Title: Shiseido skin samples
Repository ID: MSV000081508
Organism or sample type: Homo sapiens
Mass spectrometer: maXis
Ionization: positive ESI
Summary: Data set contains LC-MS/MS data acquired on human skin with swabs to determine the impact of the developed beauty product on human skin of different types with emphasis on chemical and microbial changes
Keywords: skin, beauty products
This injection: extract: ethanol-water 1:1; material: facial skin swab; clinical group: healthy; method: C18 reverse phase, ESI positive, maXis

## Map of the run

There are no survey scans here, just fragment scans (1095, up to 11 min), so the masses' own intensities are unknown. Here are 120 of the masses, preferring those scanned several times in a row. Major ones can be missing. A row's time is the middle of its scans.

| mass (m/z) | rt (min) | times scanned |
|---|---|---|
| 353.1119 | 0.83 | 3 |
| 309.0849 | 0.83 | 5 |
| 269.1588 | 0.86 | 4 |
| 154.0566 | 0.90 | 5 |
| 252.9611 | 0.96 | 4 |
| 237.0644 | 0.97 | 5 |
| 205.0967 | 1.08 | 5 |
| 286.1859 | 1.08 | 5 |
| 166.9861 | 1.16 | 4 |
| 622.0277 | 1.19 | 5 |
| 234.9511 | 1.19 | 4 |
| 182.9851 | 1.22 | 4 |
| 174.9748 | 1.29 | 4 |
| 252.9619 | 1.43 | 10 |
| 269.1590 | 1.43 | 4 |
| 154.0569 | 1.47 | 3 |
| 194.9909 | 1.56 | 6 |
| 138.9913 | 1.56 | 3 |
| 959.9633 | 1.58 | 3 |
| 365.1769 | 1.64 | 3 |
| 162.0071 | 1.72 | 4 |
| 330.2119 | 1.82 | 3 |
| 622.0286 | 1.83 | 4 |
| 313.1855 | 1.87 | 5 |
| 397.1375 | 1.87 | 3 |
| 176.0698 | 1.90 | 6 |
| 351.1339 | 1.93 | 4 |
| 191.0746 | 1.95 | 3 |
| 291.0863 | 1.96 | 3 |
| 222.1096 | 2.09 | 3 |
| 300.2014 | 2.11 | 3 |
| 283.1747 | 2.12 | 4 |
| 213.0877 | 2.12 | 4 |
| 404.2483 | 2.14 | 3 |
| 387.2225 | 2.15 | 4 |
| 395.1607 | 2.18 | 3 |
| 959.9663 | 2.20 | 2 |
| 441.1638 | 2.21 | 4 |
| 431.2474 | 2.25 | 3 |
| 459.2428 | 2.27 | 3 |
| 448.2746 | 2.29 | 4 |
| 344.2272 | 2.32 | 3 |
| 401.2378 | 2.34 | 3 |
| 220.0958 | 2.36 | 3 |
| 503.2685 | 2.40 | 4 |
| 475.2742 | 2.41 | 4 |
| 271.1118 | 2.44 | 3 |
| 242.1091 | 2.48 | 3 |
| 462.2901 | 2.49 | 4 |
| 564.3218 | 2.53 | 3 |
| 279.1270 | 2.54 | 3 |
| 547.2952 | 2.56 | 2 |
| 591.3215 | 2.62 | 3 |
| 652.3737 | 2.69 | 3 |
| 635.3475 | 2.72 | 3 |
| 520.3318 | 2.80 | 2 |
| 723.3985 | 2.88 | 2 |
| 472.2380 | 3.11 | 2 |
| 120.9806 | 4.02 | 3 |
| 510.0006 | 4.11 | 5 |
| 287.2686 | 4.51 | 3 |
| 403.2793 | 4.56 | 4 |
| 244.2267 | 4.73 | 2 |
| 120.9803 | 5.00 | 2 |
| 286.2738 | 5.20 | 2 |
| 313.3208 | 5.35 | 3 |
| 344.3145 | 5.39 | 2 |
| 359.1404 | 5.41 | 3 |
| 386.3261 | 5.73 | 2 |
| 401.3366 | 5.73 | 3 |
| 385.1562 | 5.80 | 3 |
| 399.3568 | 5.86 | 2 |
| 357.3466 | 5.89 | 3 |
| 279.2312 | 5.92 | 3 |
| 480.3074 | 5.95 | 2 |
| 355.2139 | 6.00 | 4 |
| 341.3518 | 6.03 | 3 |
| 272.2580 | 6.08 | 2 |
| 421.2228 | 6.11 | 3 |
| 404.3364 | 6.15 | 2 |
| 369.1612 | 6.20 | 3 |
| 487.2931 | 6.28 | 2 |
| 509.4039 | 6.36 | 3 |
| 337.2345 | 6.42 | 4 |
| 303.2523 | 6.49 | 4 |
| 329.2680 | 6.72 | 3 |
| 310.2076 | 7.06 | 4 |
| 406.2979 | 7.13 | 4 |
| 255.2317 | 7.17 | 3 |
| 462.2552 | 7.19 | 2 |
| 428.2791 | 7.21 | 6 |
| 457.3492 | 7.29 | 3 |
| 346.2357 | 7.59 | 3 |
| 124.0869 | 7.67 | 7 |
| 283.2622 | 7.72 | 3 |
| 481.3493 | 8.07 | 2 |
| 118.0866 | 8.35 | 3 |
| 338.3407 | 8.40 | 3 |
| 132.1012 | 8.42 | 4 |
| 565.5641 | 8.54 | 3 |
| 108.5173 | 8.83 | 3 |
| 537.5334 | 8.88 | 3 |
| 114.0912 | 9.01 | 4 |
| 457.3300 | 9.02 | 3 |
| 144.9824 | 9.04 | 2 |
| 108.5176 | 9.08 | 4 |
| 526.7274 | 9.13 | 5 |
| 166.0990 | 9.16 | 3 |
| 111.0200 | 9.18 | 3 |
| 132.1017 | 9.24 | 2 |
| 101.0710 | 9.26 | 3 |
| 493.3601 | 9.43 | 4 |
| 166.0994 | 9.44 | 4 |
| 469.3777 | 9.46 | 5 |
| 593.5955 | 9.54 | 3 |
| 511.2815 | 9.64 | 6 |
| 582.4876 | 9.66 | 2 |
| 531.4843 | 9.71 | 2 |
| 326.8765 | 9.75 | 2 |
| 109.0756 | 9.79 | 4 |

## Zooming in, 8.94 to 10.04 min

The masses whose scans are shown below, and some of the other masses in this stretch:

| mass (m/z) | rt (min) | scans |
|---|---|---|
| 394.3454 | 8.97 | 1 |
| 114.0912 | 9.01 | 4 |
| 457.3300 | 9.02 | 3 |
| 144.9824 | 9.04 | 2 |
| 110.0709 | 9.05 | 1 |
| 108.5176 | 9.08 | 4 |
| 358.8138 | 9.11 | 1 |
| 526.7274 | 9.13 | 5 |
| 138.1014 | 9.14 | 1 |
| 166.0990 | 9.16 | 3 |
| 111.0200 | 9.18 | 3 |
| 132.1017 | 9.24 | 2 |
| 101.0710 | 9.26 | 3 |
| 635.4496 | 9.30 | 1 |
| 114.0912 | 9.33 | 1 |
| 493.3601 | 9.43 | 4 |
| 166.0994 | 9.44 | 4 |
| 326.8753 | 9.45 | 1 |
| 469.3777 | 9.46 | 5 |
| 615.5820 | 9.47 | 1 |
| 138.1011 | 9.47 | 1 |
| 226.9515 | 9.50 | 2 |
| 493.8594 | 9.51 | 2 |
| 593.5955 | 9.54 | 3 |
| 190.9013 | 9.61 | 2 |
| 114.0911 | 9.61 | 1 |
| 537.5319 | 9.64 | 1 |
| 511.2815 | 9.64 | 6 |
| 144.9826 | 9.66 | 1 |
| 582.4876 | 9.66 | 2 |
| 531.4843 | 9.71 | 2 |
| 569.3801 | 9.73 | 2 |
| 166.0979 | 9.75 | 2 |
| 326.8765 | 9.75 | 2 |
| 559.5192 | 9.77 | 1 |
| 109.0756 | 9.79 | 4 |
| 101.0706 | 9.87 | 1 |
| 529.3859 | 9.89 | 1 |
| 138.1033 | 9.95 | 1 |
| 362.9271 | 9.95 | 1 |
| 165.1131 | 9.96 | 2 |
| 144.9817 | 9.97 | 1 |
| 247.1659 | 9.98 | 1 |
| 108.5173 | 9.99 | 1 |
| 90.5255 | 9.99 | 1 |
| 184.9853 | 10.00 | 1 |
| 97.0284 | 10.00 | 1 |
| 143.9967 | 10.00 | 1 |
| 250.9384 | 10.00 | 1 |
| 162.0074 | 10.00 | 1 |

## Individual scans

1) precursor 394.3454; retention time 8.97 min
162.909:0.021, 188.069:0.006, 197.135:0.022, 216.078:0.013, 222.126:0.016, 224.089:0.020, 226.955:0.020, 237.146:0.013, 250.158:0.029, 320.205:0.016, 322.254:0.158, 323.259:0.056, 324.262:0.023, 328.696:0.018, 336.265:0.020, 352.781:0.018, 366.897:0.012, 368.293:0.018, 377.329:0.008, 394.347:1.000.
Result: Ion formula probably C28H44N+.
Candidates for C28H43N [M+H]+, with the chance of each:
- DODPA, CC(C)(C)CC(C)(C)c1ccc(Nc2ccc(C(C)(C)CC(C)(C)C)cc2)cc1, p=0.26
- not listed, p=0.74
Peak formulas, by exact mass:
- 394.347 C28H44N+ precursor
- 336.265 C24H34N+
- 322.254 C23H32N+
- 197.135 C15H17+

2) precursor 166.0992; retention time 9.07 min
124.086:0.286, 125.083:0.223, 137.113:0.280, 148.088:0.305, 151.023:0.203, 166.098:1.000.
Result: Ion formula probably C8H12N3O+. A better scan would help confirm this.
Candidates for C8H11N3O [M+H]+, with the chance of each:
- N-(4,6-dimethylpyrimidin-2-yl)acetamide, CC(=O)Nc1nc(C)cc(C)n1, p=0.22
- N-(2,4-diaminophenyl)acetamide, CC(=O)Nc1ccc(N)cc1N, p=0.03
- not listed, p=0.75
Peak formulas, by exact mass:
- 166.098 C8H12N3O+ precursor
- 148.088 C8H10N3+
- 124.086 C6H10N3+

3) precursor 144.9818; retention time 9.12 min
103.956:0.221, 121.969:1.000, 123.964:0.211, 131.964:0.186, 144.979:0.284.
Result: Likely inorganic or metal-containing ion.

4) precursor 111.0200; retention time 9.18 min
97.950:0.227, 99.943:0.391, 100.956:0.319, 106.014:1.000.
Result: Ion formula probably C2H8O3P+. A better scan would help confirm this.

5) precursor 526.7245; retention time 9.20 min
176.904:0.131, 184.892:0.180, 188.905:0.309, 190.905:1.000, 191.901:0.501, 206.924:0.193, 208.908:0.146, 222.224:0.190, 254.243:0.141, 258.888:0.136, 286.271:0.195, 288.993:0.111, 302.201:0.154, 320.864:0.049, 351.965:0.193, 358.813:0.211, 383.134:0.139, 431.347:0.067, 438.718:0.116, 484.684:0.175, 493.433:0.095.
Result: Likely inorganic or metal-containing ion. A better scan would help confirm this.

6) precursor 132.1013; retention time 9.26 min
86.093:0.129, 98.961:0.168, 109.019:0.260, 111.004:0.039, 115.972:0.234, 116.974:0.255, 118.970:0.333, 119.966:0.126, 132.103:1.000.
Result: Ion formula probably C6H14NO2+. Much of the strong signal is not assigned to this ion.

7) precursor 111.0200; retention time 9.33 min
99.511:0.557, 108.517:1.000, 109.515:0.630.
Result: Ion formula probably C2H8O3P+. A better scan would help confirm this.

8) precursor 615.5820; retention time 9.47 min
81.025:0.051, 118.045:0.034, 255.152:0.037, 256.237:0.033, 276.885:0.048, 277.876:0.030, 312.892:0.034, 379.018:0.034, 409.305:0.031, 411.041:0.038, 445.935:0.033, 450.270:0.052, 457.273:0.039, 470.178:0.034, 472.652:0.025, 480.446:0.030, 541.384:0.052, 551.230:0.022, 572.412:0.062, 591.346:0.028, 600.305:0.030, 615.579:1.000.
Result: The ion is C38H76N2NaO2+. This ion alone may not settle the call.

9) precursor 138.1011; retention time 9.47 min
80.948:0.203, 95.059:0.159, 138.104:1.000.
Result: Ion formula probably C7H12N3+. A better scan would help confirm this.

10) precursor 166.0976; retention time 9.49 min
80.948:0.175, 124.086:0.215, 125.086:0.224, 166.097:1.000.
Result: The ion is C8H12N3O+. A better scan would help confirm this.

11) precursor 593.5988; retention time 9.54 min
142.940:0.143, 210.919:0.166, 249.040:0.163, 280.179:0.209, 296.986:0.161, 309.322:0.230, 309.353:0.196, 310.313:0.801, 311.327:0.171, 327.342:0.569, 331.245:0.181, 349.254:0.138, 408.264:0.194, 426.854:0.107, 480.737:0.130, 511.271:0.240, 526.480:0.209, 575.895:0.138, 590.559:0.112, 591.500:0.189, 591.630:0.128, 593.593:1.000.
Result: C38H77N2O2+; most likely C38H76N2O2 as [M+H]+. No structure assigned. Much of the strong signal is not assigned to this ion.

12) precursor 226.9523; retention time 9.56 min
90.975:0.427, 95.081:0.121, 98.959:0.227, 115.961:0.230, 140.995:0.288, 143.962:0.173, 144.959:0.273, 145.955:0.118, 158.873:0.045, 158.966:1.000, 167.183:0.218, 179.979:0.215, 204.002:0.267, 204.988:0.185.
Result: Likely salt cluster ion. A better scan would help confirm this.

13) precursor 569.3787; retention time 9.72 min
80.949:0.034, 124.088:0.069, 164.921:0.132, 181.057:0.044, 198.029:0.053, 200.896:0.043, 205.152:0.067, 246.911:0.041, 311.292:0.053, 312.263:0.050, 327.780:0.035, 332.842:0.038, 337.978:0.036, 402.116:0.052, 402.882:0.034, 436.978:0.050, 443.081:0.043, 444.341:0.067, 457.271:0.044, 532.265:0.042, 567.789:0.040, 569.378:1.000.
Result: Ion formula probably C33H54NaO6+. This ion alone may not settle the call.

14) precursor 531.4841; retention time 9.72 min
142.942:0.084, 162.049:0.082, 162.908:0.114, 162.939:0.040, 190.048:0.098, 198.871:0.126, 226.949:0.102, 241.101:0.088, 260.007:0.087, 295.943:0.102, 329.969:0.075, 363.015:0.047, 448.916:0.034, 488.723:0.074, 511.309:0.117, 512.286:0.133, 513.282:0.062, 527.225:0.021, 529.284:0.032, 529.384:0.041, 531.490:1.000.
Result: The ion is C32H64N2NaO2+. This ion alone may not settle the call.

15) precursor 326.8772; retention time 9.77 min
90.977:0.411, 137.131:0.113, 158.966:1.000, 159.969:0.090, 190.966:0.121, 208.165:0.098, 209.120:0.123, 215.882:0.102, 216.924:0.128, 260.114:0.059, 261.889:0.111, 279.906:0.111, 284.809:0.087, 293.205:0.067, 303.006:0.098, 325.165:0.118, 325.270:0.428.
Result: Likely inorganic or metal-containing ion. A better scan would help confirm this.

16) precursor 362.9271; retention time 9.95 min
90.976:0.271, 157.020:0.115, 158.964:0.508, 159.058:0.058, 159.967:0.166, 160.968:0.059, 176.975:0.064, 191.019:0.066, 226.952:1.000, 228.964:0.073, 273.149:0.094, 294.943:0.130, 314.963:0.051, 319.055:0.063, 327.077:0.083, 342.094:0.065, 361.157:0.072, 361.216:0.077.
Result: Likely salt cluster ion.

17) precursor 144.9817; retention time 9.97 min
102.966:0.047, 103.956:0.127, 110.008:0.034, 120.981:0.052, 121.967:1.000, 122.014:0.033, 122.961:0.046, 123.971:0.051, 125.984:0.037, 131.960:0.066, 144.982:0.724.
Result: Likely inorganic or metal-containing ion.

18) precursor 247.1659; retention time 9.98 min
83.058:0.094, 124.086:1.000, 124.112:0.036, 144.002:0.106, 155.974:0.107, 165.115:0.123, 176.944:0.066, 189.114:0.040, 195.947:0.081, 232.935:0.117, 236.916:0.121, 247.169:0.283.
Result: Ion formula probably C11H23N2O4+. Much of the strong signal is not assigned to this ion.

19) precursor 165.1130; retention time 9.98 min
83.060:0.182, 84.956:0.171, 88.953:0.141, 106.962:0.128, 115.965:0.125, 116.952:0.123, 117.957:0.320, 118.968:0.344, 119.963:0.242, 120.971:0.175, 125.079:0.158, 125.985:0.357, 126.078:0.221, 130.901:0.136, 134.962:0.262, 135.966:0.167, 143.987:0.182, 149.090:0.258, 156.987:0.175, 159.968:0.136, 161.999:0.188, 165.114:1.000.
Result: Ion formula probably C8H13N4+. A better scan would help confirm this. Much of the strong signal is not assigned to this ion.

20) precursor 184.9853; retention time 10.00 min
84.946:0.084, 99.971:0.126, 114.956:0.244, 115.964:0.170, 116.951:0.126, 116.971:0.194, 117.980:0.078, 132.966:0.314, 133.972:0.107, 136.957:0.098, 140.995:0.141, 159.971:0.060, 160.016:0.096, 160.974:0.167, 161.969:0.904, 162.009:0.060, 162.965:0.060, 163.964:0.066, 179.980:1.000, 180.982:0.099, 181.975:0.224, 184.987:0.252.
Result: Likely inorganic or metal-containing ion.

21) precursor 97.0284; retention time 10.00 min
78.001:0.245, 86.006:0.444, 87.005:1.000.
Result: Ion formula probably C5H5O2+. A better scan would help confirm this. Much of the strong signal is not assigned to this ion.

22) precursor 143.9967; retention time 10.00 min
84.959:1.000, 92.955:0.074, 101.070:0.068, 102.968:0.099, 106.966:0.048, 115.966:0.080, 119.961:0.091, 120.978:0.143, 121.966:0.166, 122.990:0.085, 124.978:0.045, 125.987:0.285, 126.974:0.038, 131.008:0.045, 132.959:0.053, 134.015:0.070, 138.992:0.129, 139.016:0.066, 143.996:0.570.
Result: Likely inorganic or metal-containing ion.

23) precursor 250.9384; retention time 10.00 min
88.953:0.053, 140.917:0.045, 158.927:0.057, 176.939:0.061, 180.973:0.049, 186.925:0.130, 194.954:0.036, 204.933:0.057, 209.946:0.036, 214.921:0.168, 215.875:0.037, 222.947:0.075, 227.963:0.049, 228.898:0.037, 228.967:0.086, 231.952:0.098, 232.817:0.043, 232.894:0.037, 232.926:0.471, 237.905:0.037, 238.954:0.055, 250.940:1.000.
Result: Ion formula probably C4H5NaO7PS+. A better scan would help confirm this.

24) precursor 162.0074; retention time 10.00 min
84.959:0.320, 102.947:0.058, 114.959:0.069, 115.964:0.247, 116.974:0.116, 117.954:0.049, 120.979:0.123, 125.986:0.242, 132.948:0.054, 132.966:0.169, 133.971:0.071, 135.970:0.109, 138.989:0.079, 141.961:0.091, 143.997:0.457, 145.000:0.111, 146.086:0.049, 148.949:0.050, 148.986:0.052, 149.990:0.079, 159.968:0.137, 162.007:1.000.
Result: Likely inorganic or metal-containing ion. A better scan would help confirm this.

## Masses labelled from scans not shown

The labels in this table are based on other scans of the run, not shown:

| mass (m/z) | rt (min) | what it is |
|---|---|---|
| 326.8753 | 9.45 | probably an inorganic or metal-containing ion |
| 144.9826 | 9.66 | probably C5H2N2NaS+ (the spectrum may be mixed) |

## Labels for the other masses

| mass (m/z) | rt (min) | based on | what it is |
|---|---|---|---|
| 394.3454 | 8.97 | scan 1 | tentatively C28H44N+ |
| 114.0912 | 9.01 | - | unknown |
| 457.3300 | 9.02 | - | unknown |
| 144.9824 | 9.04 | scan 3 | probably an inorganic or metal-containing ion |
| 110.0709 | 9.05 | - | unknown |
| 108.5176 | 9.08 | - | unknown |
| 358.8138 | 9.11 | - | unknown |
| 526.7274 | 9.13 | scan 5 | probably an inorganic or metal-containing ion |
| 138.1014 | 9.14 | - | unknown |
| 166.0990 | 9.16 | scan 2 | tentatively C8H12N3O+ |
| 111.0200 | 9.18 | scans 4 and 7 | tentatively C2H8O3P+ |
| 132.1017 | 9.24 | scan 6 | tentatively C6H14NO2+ (the spectrum may be mixed) |
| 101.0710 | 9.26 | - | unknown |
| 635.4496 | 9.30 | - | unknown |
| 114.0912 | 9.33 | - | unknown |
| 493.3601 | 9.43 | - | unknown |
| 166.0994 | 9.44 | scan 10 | probably C8H12N3O+ |
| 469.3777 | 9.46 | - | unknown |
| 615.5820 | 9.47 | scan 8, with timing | probably [M+Na]+ of the molecule that gives 593.5955 (C38H76N2O2) |
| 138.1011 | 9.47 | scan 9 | tentatively C7H12N3+ |
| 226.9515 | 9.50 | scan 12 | probably a salt cluster ion |
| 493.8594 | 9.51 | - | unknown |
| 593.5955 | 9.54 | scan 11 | probably C38H76N2O2 [M+H]+ (the spectrum may be mixed) |
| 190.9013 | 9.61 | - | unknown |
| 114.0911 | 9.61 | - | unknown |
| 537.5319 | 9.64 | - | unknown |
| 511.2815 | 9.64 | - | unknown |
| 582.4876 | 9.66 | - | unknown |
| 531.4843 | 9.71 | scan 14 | probably C32H64N2NaO2+ |
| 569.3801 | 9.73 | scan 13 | tentatively C33H54NaO6+ |
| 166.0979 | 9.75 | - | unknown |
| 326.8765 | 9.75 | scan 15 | probably an inorganic or metal-containing ion |
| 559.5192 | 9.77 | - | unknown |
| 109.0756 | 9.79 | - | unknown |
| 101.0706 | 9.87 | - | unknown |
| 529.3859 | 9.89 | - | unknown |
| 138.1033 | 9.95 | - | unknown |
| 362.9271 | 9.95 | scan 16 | probably a salt cluster ion |
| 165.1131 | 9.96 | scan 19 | tentatively C8H13N4+ (the spectrum may be mixed) |
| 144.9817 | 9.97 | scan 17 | probably an inorganic or metal-containing ion |
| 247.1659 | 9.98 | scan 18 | tentatively C11H23N2O4+ (the spectrum may be mixed) |
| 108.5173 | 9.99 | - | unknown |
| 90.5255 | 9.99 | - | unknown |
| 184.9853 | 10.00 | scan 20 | probably an inorganic or metal-containing ion |
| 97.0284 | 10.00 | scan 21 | tentatively C5H5O2+ (the spectrum may be mixed) |
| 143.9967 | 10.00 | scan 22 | probably an inorganic or metal-containing ion |
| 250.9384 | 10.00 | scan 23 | tentatively C4H5NaO7PS+ |
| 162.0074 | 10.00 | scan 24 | probably an inorganic or metal-containing ion |

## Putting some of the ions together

- At 9.54 min, 2 masses probably come from one molecule, C38H76N2O2: 593.5955 [M+H]+ and 615.5820 [M+Na]+.